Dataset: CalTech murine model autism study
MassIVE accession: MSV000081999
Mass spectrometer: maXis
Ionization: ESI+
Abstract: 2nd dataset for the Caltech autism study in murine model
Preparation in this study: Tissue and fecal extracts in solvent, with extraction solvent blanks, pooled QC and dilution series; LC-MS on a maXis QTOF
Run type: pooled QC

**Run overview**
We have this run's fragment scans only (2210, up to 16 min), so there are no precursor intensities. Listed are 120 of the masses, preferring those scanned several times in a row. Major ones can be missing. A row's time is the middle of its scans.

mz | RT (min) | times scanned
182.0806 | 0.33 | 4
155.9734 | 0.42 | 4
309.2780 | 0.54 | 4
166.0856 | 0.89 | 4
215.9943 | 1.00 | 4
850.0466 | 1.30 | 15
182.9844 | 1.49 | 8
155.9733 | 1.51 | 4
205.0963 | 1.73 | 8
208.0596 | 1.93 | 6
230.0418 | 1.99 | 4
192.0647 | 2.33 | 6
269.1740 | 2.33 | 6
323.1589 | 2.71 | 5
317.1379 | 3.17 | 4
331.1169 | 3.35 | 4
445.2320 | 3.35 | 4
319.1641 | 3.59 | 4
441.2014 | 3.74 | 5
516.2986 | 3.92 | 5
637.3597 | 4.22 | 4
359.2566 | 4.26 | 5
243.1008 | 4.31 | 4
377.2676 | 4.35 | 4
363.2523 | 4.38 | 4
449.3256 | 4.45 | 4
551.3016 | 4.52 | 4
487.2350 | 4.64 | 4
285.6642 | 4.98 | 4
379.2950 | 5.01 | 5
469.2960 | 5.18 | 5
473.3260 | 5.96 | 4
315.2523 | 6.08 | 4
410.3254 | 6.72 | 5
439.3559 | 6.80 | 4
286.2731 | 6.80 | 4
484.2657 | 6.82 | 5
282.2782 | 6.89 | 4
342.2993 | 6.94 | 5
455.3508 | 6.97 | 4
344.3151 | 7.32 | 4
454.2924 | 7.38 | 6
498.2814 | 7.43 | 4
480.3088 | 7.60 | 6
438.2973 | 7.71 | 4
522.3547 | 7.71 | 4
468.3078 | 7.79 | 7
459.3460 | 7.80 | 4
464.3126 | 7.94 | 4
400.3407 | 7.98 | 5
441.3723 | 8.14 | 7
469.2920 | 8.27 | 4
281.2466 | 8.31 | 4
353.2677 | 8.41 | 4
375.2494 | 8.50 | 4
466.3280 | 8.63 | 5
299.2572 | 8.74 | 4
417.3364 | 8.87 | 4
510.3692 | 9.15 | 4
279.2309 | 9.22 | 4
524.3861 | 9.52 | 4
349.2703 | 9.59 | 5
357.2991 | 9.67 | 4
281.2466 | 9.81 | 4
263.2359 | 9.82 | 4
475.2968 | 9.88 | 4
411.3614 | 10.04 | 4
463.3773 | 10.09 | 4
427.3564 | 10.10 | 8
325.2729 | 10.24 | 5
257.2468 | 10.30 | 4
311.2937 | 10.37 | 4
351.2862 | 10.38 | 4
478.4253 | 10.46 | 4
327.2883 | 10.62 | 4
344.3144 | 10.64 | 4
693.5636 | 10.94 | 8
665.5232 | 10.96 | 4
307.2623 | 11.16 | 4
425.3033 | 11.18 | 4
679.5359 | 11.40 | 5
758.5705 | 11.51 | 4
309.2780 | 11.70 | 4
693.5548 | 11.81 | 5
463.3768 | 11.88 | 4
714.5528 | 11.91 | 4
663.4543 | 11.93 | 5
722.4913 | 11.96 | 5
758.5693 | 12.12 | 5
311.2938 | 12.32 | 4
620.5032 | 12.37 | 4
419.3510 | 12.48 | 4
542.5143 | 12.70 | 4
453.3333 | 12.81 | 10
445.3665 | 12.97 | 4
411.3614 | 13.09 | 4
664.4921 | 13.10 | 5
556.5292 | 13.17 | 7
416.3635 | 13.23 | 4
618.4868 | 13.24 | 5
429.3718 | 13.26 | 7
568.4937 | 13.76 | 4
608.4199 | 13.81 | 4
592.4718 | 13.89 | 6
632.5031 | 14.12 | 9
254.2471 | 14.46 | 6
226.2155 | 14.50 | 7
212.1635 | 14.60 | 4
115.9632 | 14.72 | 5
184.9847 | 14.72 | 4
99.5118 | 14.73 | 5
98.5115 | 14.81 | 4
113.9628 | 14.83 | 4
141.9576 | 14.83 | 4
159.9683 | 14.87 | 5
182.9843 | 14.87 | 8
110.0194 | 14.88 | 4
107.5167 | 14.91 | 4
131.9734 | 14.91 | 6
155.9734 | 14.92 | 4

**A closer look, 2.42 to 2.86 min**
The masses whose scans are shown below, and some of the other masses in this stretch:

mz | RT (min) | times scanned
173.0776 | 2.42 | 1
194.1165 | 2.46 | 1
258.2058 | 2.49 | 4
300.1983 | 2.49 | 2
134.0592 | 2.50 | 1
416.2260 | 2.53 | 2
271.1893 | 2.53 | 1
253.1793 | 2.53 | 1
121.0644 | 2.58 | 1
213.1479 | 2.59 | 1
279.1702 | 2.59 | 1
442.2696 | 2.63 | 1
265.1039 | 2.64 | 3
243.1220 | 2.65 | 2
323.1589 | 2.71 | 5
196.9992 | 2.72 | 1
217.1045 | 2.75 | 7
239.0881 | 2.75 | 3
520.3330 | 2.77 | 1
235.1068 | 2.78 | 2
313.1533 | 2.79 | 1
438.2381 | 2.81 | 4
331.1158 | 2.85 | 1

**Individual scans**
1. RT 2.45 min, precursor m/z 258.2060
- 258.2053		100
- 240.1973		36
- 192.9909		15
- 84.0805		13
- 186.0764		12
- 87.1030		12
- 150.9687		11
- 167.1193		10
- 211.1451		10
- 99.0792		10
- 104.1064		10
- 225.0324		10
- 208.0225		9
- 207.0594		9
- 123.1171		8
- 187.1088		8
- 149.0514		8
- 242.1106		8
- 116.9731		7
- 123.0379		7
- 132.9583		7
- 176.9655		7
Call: Best ion formula, uncertain: C14H28NO3+.

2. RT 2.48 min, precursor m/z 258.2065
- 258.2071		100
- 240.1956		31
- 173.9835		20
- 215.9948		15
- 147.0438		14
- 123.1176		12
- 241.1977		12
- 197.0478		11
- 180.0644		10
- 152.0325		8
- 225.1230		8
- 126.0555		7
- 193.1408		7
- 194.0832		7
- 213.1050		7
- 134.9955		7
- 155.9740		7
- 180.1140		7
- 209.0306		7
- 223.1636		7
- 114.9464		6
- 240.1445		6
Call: Precursor loses H2O to 240.1956.

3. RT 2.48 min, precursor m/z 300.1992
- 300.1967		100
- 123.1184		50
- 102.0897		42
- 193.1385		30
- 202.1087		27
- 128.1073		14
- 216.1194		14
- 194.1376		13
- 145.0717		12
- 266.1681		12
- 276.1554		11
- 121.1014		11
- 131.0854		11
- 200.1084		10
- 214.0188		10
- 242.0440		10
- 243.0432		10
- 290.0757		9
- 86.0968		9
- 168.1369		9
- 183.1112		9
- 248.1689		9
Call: Small ions: 121.1014 C9H13+, 86.0968 C5H12N+. Possible markers: 86.0968 (leucine or isoleucine immonium).

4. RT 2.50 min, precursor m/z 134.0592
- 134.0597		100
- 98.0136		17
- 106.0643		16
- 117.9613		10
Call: Best ion formula, uncertain: C8H8NO+.

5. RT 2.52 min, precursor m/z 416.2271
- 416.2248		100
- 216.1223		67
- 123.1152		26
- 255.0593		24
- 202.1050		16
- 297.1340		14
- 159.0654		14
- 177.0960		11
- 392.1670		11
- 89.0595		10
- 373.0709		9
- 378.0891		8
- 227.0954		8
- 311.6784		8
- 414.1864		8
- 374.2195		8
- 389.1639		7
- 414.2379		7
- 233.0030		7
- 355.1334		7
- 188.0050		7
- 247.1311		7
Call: Small ions: 89.0595 C4H9O2+.

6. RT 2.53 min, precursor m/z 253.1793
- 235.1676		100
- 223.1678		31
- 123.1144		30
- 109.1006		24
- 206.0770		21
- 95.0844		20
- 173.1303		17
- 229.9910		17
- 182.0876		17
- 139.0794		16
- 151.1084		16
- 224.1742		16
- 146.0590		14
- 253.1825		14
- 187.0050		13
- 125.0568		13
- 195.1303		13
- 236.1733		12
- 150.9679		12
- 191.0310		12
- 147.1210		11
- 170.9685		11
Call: Composition C15H25O3+; not identified further. Some main peaks are unassigned, so the spectrum may be mixed.

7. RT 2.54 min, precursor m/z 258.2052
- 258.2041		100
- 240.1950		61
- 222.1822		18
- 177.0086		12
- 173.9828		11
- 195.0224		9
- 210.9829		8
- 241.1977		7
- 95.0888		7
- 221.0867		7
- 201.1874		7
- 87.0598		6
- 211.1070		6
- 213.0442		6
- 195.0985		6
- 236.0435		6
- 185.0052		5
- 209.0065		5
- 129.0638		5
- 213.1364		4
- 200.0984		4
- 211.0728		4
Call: Likely formula C14H27NO3 ([M+H]+, ion C14H28NO3+).

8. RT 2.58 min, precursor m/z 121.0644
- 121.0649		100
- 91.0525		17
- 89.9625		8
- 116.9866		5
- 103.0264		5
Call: Best ion formula, uncertain: C8H9O+.

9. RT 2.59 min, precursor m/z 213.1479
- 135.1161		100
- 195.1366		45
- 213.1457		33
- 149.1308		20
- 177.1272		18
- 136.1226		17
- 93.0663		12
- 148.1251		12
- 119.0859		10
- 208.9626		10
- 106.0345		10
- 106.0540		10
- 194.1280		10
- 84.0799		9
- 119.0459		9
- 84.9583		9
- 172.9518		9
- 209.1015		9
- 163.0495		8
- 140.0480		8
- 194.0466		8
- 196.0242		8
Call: Likely formula C12H20O3 ([M+H]+, ion C12H21O3+).
Peak formulas, by exact mass:
  213.1457 C12H21O3+ precursor
  195.1366 C12H19O2+ (H2O lost)
  177.1272 C12H17O+ (2 H2O lost)
  135.1161 C10H15+ (C2H6O3 lost)
  119.0859 C9H11+
Candidates for C12H20O3 [M+H]+, with the chance of each:
  0.07 Dihydrojasmonic Acid, CCCCCC1C(=O)CCC1CC(=O)O
  0.04 cucurbic acid, CCC=CCC1C(O)CCC1CC(=O)O
  0.89 other

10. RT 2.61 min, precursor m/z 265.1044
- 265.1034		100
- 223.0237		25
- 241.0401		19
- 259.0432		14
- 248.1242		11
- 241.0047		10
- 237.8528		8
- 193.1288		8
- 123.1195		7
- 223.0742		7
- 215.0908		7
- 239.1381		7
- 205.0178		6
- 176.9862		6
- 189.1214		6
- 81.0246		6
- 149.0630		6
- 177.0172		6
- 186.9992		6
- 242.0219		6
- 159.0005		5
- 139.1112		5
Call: Best ion formula, uncertain: C12H18NaO5+. Another ion of the same compound would help confirm this.

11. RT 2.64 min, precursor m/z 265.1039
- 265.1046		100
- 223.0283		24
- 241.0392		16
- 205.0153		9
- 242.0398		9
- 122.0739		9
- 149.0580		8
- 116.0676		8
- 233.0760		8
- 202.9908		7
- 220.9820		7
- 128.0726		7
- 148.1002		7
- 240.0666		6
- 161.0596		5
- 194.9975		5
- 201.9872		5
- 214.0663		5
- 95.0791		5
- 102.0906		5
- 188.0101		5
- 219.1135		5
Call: Composition C12H18NaO5+; not identified further. Another ion of the same compound would help confirm this.

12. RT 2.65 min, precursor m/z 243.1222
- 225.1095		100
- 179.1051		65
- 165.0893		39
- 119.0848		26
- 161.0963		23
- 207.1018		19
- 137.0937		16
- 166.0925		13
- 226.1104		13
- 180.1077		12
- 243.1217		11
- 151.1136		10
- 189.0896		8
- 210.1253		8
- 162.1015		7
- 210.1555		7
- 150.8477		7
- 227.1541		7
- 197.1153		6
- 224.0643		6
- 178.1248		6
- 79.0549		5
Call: Composition C12H19O5+; not identified further. Another ion of the same compound would help confirm this.

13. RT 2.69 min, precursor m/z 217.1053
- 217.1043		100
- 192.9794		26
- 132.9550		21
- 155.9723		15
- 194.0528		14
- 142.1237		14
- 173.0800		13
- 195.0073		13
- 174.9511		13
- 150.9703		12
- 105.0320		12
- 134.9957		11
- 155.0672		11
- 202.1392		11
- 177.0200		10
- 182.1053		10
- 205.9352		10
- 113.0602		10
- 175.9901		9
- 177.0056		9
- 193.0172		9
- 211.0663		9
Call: Composition C9H14N4NaO+; not identified further. This scan alone may not settle the call. Some main peaks are unassigned, so the spectrum may be mixed.

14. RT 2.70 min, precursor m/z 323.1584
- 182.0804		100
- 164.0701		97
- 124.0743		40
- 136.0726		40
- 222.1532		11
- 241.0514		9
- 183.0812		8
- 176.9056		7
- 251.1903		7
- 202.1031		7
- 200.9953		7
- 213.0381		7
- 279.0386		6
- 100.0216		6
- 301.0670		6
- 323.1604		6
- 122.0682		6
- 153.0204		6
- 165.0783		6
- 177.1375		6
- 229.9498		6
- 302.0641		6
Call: Best ion formula, uncertain: C16H23N2O5+.
Peak formulas, by exact mass:
  323.1604 C16H23N2O5+ precursor
  182.0804 C9H12NO3+
  177.1375 C11H17N2+
  164.0701 C9H10NO2+
  124.0743 C7H10NO+

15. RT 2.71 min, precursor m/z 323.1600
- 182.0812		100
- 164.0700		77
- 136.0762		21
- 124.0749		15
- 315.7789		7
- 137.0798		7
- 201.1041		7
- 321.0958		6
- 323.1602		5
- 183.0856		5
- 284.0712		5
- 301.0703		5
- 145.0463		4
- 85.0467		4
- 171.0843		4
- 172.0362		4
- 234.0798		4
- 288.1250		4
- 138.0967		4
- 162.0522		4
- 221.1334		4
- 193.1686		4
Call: Best ion formula, uncertain: C16H23N2O5+. This scan alone may not settle the call.
Peak formulas, by exact mass:
  323.1602 C16H23N2O5+ precursor
  182.0812 C9H12NO3+
  164.0700 C9H10NO2+
  124.0749 C7H10NO+

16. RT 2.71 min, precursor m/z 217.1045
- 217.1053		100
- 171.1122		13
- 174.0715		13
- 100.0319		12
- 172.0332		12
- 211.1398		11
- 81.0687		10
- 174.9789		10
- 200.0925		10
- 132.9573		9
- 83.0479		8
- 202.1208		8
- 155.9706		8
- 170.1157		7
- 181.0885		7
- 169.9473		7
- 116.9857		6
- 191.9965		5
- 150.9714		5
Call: Best ion formula, uncertain: C9H14N4NaO+. This scan alone may not settle the call.

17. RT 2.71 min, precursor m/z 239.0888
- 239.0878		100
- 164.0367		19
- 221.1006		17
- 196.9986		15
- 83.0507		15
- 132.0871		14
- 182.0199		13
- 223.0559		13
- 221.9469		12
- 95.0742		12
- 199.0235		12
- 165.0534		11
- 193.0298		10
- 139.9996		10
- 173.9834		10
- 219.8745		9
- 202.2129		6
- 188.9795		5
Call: Best ion formula, uncertain: C10H16NaO5+. Another ion of the same compound would help confirm this.

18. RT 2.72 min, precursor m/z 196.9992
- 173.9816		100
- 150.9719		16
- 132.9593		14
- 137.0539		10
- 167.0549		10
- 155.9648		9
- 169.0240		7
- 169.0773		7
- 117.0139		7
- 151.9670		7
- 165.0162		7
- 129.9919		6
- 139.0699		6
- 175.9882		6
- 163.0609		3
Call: Reads as inorganic or metal-containing ion.

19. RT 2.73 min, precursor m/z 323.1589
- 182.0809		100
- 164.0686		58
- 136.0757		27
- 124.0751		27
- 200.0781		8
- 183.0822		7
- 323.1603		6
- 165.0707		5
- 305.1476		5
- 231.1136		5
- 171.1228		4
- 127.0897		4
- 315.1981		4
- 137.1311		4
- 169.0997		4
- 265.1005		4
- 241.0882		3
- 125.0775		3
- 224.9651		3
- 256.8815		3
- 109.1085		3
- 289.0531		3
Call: Likely formula C16H22N2O5 ([M+H]+, ion C16H23N2O5+). This scan alone may not settle the call.
Peak formulas, by exact mass:
  323.1603 C16H23N2O5+ precursor
  305.1476 C16H21N2O4+ (H2O lost)
  182.0809 C9H12NO3+
  136.0757 C8H10NO+
  124.0751 C7H10NO+

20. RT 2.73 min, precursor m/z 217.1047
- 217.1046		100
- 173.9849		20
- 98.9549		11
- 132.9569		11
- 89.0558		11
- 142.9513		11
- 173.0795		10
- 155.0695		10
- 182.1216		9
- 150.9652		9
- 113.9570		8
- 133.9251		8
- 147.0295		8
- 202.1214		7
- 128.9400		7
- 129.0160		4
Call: Best ion formula, uncertain: C9H14N4NaO+. This scan alone may not settle the call.

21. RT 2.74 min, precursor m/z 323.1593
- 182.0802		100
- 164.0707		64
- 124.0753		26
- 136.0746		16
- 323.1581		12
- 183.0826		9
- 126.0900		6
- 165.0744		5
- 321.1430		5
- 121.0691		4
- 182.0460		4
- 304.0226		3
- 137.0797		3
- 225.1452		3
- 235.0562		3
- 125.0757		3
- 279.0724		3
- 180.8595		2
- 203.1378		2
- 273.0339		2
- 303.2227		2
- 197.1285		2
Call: Best ion formula, uncertain: C16H23N2O5+.
Peak formulas, by exact mass:
  323.1581 C16H23N2O5+ precursor
  182.0802 C9H12NO3+
  164.0707 C9H10NO2+
  136.0746 C8H10NO+
  126.0900 C7H12NO+
  124.0753 C7H10NO+

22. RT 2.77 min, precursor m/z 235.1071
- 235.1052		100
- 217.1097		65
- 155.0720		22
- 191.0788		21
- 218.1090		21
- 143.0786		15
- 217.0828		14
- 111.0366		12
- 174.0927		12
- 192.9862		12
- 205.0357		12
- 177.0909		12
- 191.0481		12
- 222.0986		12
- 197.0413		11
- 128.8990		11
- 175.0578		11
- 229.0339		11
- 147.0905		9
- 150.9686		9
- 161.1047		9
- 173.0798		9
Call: Best ion formula, uncertain: C12H15N2O3+. Some main peaks are unassigned, so the spectrum may be mixed.

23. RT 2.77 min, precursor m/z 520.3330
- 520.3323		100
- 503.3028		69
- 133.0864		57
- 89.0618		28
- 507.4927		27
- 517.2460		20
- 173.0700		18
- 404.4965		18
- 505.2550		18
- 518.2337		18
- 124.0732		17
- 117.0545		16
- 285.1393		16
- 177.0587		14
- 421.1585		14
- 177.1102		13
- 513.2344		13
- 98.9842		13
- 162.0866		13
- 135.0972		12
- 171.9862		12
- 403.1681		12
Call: Best ion formula, uncertain: C22H50NO12+.

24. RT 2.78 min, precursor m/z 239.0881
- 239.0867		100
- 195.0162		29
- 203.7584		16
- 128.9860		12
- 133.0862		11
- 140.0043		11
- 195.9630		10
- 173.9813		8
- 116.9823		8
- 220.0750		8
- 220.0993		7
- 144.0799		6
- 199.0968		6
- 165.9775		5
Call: Composition C10H16NaO5+; not identified further. Another ion of the same compound would help confirm this.

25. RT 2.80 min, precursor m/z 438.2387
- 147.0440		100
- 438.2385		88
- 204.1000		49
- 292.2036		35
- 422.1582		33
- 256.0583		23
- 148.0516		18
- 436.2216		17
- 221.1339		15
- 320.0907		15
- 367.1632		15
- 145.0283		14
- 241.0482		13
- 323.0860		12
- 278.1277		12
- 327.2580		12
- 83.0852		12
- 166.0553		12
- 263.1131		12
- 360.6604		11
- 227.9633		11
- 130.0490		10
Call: Likely Dicoumaroyl Spermidine, O=C(C=Cc1ccc(O)cc1)NCCCCNCCCNC(=O)C=Cc1ccc(O)cc1 or a close isomer (C25H31N3O4, [M+H]+).
Peak formulas, by exact mass:
  438.2385 C25H32N3O4+ precursor
  367.1632 C21H23N2O4+ (C4H9N lost)
  292.2036 C21H26N+
  278.1277 C17H16N3O+
  263.1131 C14H17NO4+•
  256.0583 C14H10NO4+
  241.0482 C14H9O4+
  204.1000 C12H14NO2+
  148.0516 C9H8O2+•
  147.0440 C9H7O2+
  145.0283 C9H5O2+
  130.0490 C5H8NO3+
  83.0852 C6H11+
Candidates for C25H31N3O4 [M+H]+, with the chance of each:
  0.49 Dicoumaroyl Spermidine, O=C(C=Cc1ccc(O)cc1)NCCCCNCCCNC(=O)C=Cc1ccc(O)cc1
  0.51 other

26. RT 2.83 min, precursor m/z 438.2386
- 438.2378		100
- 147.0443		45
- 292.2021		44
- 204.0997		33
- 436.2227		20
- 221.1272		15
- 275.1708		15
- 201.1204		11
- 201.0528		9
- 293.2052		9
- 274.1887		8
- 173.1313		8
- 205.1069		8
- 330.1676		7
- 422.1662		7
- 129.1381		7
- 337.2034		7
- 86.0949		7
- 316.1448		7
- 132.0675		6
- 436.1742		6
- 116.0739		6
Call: [M+H]+ of C25H31N3O4; best candidate, uncertain: Dicoumaroyl Spermidine, O=C(C=Cc1ccc(O)cc1)NCCCCNCCCNC(=O)C=Cc1ccc(O)cc1.

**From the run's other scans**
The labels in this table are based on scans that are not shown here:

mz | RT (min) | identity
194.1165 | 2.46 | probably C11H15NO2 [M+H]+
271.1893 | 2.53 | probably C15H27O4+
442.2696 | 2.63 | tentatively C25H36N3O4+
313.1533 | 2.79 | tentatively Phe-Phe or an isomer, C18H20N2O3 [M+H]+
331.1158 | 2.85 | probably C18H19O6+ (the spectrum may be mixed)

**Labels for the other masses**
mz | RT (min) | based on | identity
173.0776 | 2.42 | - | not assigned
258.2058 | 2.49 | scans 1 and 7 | probably C14H27NO3 [M+H]+
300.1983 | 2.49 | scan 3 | not assigned
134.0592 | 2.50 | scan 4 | tentatively C8H8NO+
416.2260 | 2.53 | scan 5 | not assigned
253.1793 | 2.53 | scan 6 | probably C15H25O3+ (the spectrum may be mixed)
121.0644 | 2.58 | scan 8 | tentatively C8H9O+
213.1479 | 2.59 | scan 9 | probably C12H20O3 [M+H]+
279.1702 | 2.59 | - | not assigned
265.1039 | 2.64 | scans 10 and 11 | tentatively C12H18NaO5+
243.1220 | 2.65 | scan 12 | probably C12H19O5+
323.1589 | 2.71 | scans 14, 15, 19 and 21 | probably C16H22N2O5 [M+H]+
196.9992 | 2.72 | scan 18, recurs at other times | probably an inorganic or metal-containing ion (perhaps background, or a peak's tail)
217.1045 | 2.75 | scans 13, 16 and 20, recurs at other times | probably C9H14N4NaO+ (the spectrum may be mixed) (perhaps background, or a peak's tail)
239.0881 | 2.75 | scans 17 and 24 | tentatively C10H16NaO5+
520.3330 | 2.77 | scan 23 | tentatively C22H50NO12+
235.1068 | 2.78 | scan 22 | tentatively C12H15N2O3+ (the spectrum may be mixed)
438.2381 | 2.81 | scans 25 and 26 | likely Dicoumaroyl Spermidine or an isomer, C25H31N3O4 [M+H]+